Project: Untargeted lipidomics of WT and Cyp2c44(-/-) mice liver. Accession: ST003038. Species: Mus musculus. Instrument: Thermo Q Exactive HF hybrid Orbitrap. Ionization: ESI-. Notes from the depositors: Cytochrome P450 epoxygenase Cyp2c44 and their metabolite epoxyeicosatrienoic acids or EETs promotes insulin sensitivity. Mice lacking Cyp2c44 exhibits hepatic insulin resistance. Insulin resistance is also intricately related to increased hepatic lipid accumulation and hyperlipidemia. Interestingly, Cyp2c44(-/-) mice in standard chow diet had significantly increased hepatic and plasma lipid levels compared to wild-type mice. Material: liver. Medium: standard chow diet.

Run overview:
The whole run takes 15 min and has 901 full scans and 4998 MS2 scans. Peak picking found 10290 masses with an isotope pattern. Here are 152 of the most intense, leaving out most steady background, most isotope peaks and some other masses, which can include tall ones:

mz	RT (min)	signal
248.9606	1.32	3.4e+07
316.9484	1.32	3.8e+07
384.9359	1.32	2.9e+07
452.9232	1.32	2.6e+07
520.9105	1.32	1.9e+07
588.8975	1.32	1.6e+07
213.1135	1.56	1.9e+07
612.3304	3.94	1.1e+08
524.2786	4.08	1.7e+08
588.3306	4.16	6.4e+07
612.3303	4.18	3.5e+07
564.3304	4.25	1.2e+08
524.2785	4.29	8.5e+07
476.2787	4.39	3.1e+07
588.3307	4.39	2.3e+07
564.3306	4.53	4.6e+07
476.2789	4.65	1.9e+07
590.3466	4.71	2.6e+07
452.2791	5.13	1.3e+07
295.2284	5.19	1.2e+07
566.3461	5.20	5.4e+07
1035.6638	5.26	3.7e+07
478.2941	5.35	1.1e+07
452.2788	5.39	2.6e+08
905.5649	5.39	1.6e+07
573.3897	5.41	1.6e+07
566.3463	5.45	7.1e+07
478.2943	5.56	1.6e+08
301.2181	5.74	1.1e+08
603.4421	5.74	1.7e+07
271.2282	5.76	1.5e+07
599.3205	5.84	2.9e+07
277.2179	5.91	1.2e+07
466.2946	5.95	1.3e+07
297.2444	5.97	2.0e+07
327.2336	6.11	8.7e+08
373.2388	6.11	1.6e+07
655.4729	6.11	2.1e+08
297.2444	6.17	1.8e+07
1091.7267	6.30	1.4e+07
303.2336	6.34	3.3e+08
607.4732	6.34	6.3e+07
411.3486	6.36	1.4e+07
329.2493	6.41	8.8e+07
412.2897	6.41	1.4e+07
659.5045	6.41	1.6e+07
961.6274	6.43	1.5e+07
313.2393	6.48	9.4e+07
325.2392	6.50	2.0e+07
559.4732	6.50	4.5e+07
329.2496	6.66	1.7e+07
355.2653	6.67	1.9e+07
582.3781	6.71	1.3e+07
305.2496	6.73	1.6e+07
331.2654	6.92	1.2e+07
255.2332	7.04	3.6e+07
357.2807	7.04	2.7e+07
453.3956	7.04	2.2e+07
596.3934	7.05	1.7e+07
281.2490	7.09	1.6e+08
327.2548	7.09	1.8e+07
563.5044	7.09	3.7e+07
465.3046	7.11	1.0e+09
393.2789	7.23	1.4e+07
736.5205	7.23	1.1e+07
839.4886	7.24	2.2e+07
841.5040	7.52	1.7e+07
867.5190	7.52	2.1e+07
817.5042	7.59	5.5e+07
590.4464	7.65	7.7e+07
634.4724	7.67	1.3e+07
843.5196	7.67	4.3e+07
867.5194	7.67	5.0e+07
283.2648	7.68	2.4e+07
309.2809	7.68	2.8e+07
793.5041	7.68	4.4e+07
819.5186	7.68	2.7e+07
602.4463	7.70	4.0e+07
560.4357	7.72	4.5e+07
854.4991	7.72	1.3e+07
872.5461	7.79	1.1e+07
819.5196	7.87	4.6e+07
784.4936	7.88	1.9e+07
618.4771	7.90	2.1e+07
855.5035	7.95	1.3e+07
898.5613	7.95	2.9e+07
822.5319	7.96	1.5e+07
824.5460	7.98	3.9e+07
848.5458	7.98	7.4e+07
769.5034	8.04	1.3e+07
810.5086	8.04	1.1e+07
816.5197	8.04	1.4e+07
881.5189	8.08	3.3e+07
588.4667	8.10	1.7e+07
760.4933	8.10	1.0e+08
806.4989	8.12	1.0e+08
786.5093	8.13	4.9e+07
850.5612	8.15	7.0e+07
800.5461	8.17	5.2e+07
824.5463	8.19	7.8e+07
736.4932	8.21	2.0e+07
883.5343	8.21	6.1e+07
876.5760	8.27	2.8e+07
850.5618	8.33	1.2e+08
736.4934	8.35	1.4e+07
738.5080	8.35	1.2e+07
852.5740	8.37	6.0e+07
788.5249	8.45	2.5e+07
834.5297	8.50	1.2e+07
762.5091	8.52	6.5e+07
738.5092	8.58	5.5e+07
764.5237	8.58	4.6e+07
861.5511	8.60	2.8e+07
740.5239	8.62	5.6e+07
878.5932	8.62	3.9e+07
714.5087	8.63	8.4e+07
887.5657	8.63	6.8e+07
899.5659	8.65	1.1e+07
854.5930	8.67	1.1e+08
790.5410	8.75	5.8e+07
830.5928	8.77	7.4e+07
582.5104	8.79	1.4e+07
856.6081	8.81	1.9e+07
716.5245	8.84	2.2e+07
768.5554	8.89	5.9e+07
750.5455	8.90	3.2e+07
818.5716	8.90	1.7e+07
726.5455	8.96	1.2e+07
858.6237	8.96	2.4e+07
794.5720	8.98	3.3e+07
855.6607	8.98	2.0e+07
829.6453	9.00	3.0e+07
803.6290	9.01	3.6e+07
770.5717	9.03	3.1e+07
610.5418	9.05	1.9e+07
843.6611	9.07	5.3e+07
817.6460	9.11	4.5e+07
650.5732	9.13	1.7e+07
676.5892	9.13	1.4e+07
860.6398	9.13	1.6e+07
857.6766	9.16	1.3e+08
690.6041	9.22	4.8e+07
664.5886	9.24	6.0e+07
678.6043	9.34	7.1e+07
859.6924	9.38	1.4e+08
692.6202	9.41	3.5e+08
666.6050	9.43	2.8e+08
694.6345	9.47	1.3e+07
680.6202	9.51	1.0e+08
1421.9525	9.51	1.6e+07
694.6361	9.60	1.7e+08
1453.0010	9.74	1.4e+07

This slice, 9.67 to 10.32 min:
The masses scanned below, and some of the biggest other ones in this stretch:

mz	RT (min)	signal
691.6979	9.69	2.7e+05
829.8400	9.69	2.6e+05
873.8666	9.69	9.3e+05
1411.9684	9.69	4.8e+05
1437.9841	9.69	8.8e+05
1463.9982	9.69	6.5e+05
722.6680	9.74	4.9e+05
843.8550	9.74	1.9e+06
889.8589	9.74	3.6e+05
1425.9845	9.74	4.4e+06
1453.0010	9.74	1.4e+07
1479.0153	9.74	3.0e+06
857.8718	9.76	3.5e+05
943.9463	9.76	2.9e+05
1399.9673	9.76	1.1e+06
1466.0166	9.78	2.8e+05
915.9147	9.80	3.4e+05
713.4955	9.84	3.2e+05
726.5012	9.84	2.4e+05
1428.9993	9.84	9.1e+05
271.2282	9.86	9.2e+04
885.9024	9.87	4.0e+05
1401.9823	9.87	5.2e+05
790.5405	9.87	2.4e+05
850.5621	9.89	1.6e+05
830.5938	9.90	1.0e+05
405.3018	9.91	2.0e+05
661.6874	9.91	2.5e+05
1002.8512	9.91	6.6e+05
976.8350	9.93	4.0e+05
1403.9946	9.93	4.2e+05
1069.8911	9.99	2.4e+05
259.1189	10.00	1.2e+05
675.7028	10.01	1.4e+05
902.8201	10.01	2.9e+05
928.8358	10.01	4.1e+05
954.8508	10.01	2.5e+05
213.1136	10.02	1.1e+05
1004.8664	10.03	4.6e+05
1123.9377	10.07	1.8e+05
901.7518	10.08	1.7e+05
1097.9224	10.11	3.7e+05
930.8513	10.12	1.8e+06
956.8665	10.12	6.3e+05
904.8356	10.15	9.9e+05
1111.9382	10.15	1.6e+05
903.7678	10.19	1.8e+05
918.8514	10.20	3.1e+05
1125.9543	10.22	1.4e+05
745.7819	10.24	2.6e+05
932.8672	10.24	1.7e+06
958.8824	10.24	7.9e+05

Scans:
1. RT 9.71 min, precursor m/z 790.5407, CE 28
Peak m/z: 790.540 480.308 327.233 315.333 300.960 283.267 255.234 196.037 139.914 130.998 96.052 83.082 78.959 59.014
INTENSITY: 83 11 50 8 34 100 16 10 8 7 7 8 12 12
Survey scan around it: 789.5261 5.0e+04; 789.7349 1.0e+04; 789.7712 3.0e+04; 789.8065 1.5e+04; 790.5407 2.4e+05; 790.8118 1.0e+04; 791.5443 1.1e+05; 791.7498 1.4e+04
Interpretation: Ion formula C45H77NO8P-; adduct and structure open. This scan alone may not settle the call.

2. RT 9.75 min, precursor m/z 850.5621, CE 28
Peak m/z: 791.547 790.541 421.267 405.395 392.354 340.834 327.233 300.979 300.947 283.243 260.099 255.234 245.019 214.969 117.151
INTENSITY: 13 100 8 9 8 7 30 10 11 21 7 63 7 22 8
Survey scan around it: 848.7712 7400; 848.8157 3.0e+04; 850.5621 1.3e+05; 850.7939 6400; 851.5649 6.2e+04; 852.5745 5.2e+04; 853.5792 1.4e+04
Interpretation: [M+HCOO]- of PC 16:0_22:6, C46H80NO8P (rule-based lipid annotation). Chain lengths come from the fragments; sn-positions and double-bond positions are open.
Annotated peaks:
- 255.234: C16H31O2-
- 283.243: C21H31-
- 327.233: C22H31O2-
- 392.354: C25H46NO2-
- 790.541: C45H77NO8P- loss of C2H4O2

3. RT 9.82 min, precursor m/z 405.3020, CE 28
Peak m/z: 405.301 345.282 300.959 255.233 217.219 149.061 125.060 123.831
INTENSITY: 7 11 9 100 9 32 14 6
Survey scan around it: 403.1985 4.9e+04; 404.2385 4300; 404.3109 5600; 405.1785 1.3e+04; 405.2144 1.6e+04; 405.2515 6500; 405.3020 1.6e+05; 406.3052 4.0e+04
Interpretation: Ion formula C25H41O4-; adduct and structure open. Estimated probability 0.99.
Annotated peaks:
- 125.060: C7H9O2-
- 149.061: C9H9O2-
- 255.233: C16H31O2-
- 405.301: precursor

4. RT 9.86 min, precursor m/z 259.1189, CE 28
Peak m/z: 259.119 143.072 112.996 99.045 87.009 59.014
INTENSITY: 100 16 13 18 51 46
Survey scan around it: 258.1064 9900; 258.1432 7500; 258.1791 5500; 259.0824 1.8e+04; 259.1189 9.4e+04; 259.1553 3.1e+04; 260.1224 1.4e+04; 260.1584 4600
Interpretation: Ion formula C12H19O6-; adduct and structure open. Estimated probability 1.00.
Annotated peaks:
- 59.014: C2H3O2-
- 87.009: C3H3O3-
- 99.045: C5H7O2-
- 143.072: C7H11O3-
- 259.119: precursor

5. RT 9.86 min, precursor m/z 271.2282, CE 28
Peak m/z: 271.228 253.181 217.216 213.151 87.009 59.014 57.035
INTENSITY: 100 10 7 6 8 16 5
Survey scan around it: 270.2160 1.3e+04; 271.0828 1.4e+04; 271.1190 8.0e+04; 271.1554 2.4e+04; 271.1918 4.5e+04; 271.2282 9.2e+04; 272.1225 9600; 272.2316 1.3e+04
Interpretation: Ion formula C16H31O3-; adduct and structure open. Estimated probability 0.98.
Annotated peaks:
- 57.035: C3H5O-
- 59.014: C2H3O2-
- 87.009: C3H3O3-
- 271.228: precursor

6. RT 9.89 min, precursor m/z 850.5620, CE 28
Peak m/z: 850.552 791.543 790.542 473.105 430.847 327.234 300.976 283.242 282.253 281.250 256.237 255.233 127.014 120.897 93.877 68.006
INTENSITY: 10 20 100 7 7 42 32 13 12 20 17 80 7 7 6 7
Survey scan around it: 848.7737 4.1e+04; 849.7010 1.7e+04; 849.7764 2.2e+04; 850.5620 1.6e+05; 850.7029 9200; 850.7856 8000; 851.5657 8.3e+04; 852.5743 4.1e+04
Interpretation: phosphatidylcholine; PC 16:0_22:6; C46H80NO8P; [M+HCOO]-.
Annotated peaks:
- 255.233: C16H31O2-
- 281.250: C18H33O2-
- 300.976: C10H6O9P-
- 327.234: C22H31O2-
- 790.542: C45H77NO8P- loss of C2H4O2
- 850.552: precursor

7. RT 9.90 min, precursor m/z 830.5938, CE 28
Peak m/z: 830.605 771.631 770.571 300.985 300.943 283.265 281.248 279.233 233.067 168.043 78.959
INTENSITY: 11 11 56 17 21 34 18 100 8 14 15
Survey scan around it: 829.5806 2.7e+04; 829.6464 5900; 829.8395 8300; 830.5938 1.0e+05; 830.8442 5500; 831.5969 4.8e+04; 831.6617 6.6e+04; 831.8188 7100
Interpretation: Lipid: PC 36:2 (C44H84NO8P, [M+HCOO]-). Sum composition; the individual chains are not resolved.
Annotated peaks:
- 78.959: O3P-
- 168.043: C4H11NO4P-
- 233.067: C9H13O7-
- 279.233: C18H31O2-
- 283.265: C18H35O2-
- 770.571: C43H81NO8P- loss of C2H4O2

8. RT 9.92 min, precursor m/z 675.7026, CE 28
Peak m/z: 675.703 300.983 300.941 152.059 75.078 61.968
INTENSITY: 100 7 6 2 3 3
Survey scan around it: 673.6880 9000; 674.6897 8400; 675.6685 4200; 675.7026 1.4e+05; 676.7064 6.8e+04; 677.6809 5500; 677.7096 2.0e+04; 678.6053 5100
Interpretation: Reads as inorganic or metal-containing ion. Estimated probability 0.65.

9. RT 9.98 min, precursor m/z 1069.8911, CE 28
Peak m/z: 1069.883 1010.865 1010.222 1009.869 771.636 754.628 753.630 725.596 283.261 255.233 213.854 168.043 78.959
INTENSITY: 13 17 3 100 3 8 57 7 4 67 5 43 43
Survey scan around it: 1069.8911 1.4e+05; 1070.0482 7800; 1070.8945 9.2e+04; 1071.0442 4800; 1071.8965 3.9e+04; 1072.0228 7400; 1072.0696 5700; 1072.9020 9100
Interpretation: Ion formula probably C62H122N2O9P-. Estimated probability 0.50.
Chance of each structure for C61H122N2O7P [M+HCOO]-:
- CCCCCCCCCCCCCC=CC(OC(=O)CCCCCCCCCCCCCCC)C(COP(=O)(O)OCC[N+](C)(C)C)NC(=O)CCCCCCCCCCCCCCCCCCCCC 7%
- CCCCCCCCCCCC=CC(OC(=O)CCCCCCCCCCCCCCC)C(COP(=O)(O)OCC[N+](C)(C)C)NC(=O)CCCCCCCCCCCCCCCCCCCCCCC 5%
- other 88%
Annotated peaks:
- 78.959: O3P-
- 168.043: C4H11NO4P-
- 255.233: C16H31O2-
- 753.630: C44H86N2O5P-
- 1009.869: C60H118N2O7P- loss of C2H4O2
- 1069.883: precursor

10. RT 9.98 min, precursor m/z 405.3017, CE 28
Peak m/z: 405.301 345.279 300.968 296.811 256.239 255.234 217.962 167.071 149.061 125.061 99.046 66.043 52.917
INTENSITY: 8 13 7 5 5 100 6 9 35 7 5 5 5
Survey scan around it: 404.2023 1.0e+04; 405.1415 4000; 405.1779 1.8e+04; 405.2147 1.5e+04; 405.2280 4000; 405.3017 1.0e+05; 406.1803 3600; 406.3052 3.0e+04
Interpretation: Ion formula C25H41O4-; adduct and structure open. Estimated probability 0.99.
Annotated peaks:
- 99.046: C5H7O2-
- 125.061: C7H9O2-
- 149.061: C9H9O2-
- 255.234: C16H31O2-
- 345.279: C23H37O2- loss of C2H4O2
- 405.301: precursor

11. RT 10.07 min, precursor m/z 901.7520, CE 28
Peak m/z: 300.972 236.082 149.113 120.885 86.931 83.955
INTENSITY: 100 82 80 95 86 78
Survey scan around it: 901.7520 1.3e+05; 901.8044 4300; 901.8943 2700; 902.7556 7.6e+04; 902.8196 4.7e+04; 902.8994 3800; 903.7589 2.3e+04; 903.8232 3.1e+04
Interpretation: Ion formula probably C56H101O8-. Much of the strong signal is not assigned to this ion.

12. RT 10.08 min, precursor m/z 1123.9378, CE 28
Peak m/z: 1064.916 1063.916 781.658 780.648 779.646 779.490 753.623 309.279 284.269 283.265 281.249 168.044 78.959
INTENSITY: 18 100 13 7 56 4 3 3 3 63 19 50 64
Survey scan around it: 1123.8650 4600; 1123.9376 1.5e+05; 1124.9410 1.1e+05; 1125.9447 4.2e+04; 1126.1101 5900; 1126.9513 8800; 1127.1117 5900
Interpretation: Ion formula probably C66H128N2O9P-. Estimated probability 0.67.
Chance of each structure for C65H127N2O7P [M+HCOO]-:
- CCCCCCCCC=CCCCCCCCCCCCCCC(=O)NC(COP(=O)([O-])OCC[N+](C)(C)C)C(C=CCCCCCCCCCCCCC)OC(=O)CCCCCCCCCCCCCCCCC 11%
- CCCCCCCCC=CCCCCCCCCCCCCCCCC(=O)NC(COP(=O)([O-])OCC[N+](C)(C)C)C(C=CCCCCCCCCCCC)OC(=O)CCCCCCCCCCCCCCCCC 8%
- other 81%
Annotated peaks:
- 78.959: O3P-
- 168.044: C4H11NO4P-
- 281.249: C18H33O2-
- 283.265: C18H35O2-
- 779.646: C46H88N2O5P-
- 1063.916: C64H124N2O7P- loss of C2H4O2
- 1064.916: C65H125O8P-•

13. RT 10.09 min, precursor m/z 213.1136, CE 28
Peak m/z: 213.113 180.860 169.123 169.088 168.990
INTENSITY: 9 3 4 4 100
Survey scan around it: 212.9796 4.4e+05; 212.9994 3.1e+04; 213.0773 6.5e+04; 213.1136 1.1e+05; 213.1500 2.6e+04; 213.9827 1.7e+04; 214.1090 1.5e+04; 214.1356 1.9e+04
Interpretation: Ion formula probably C11H17O4-. This ion alone may not settle the call. Much of the strong signal is not assigned to this ion. The spectrum may be mixed.

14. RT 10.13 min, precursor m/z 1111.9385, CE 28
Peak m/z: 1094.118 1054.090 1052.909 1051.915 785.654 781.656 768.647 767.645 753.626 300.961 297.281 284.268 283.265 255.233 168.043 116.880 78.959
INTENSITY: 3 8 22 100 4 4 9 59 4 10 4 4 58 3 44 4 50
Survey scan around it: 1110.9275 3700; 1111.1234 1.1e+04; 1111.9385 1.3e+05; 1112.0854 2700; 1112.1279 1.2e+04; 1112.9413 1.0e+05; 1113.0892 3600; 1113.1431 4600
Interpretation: Ion formula probably C65H128N2O9P-. Estimated probability 0.58.
Chance of each structure for C64H127N2O7P [M+HCOO]-:
- CCCCCCCCCCCCC=CC(OC(=O)CCCCCCCCCCCCCCCCC)C(COP(=O)([O-])OCC[N+](C)(C)C)NC(=O)CCCCCCCCCCCCCCCCCCCCCCC 25%
- other 75%
Annotated peaks:
- 78.959: O3P-
- 168.043: C4H11NO4P-
- 283.265: C18H35O2-
- 297.281: C19H37O2-
- 1051.915: C63H124N2O7P- loss of C2H4O2

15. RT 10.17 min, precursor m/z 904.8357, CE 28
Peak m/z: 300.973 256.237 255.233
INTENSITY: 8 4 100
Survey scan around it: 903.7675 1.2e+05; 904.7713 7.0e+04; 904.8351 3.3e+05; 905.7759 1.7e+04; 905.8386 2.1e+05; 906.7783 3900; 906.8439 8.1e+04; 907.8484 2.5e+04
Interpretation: Ion formula probably C57H110NO6-. This scan alone may not settle the call. Estimated probability 0.82.
Annotated peaks:
- 255.233: C16H31O2-

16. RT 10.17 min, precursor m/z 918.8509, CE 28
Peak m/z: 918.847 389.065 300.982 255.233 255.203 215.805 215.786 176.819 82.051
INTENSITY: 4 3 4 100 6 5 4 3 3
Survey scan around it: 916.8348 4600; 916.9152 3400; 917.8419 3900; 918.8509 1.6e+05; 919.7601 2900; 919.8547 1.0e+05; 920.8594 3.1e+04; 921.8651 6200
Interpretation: Ion formula probably C58H112NO6-. This scan alone may not settle the call. Estimated probability 0.82.
Annotated peaks:
- 255.233: C16H31O2-
- 918.847: precursor

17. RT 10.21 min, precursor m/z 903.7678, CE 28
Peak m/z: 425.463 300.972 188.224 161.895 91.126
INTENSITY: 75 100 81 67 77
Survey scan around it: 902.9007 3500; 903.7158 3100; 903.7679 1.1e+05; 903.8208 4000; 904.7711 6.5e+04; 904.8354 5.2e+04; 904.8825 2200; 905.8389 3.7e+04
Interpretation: Ion formula probably C56H103O8-. Much of the strong signal is not assigned to this ion.

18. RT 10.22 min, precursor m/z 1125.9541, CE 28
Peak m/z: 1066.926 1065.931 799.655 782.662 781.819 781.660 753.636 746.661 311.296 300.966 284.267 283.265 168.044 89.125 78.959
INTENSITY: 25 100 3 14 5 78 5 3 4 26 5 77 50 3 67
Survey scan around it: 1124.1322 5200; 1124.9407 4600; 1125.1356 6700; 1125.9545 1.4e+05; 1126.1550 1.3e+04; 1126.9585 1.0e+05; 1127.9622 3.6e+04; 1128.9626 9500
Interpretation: [M+HCOO]- of C65H129N2O7P; a weak lead is CCCCCCCCCCCCCC=CC(OC(=O)CCCCCCCCCCCCCCCCC)C(COP(=O)([O-])OCC[N+](C)(C)C)NC(=O)CCCCCCCCCCCCCCCCCCCCCCC or something close to it. Estimated probability 0.50.
Chance of each structure for C65H129N2O7P [M+HCOO]-:
- CCCCCCCCCCCCCC=CC(OC(=O)CCCCCCCCCCCCCCCCC)C(COP(=O)([O-])OCC[N+](C)(C)C)NC(=O)CCCCCCCCCCCCCCCCCCCCCCC 16%
- CCCCCCCCCCCC=CC(OC(=O)CCCCCCCCCCCCCCCCC)C(COP(=O)([O-])OCC[N+](C)(C)C)NC(=O)CCCCCCCCCCCCCCCCCCCCCCCCC 7%
- other 77%
Annotated peaks:
- 78.959: O3P-
- 168.044: C4H11NO4P-
- 283.265: C18H35O2-
- 311.296: C20H39O2-
- 781.819: C55H105O-
- 1065.931: C64H126N2O7P- loss of C2H4O2

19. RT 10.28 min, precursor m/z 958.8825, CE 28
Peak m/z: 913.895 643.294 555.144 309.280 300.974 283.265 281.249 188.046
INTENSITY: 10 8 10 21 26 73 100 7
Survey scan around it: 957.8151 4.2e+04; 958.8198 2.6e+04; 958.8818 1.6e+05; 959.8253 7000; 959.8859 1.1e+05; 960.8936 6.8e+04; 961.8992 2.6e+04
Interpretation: Ion formula probably C61H116NO6-. Estimated probability 0.54.
Annotated peaks:
- 281.249: C18H33O2-
- 283.265: C18H35O2-
- 309.280: C20H37O2-

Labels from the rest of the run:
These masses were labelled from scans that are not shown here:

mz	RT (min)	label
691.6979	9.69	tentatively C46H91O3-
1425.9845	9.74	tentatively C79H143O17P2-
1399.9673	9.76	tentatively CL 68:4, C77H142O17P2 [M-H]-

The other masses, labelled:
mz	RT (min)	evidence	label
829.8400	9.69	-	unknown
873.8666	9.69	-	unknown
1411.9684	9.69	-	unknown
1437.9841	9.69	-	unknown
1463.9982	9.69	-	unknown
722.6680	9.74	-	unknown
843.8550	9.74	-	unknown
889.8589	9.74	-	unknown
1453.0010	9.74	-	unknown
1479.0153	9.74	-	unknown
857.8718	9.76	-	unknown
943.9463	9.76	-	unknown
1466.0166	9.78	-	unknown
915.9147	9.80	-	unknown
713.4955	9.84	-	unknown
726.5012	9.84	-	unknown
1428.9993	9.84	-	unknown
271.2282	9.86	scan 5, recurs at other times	C16H31O3- (perhaps background, or a peak's tail)
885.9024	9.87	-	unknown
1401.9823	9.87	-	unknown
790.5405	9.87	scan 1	probably C45H77NO8P-
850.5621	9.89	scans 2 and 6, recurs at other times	PC 16:0_22:6, C46H80NO8P [M+HCOO]- (perhaps background, or a peak's tail)
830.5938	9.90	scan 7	PC 36:2, C44H84NO8P [M+HCOO]-
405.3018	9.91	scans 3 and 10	C25H41O4-
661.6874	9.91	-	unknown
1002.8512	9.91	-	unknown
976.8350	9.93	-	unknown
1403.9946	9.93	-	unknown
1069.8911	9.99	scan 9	tentatively C62H122N2O9P-
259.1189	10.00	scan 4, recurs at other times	C12H19O6- (perhaps background, or a peak's tail)
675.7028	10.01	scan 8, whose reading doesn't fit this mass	unknown
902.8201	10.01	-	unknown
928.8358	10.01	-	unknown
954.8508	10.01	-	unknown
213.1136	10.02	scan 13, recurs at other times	tentatively C11H17O4- (the spectrum may be mixed) (perhaps background, or a peak's tail)
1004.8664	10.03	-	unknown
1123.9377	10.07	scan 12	tentatively C66H128N2O9P-
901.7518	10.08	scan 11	tentatively C56H101O8- (the spectrum may be mixed)
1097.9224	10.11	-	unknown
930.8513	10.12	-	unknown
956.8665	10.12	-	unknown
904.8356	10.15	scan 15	tentatively C57H110NO6-
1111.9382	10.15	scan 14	tentatively C65H128N2O9P-
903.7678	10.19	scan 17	tentatively C56H103O8- (the spectrum may be mixed)
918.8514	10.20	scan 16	tentatively C58H112NO6-
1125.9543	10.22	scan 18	tentatively CCCCCCCCCCCCCC=CC(OC(=O)CCCCCCCCCCCCCCCCC)C(COP(=O)([O-])OCC[N+](C)(C)C)NC(=O)CCCCCCCCCCCCCCCCCCCCCCC or an isomer, C65H129N2O7P [M+HCOO]-
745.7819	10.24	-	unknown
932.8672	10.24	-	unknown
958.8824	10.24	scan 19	tentatively C61H116NO6-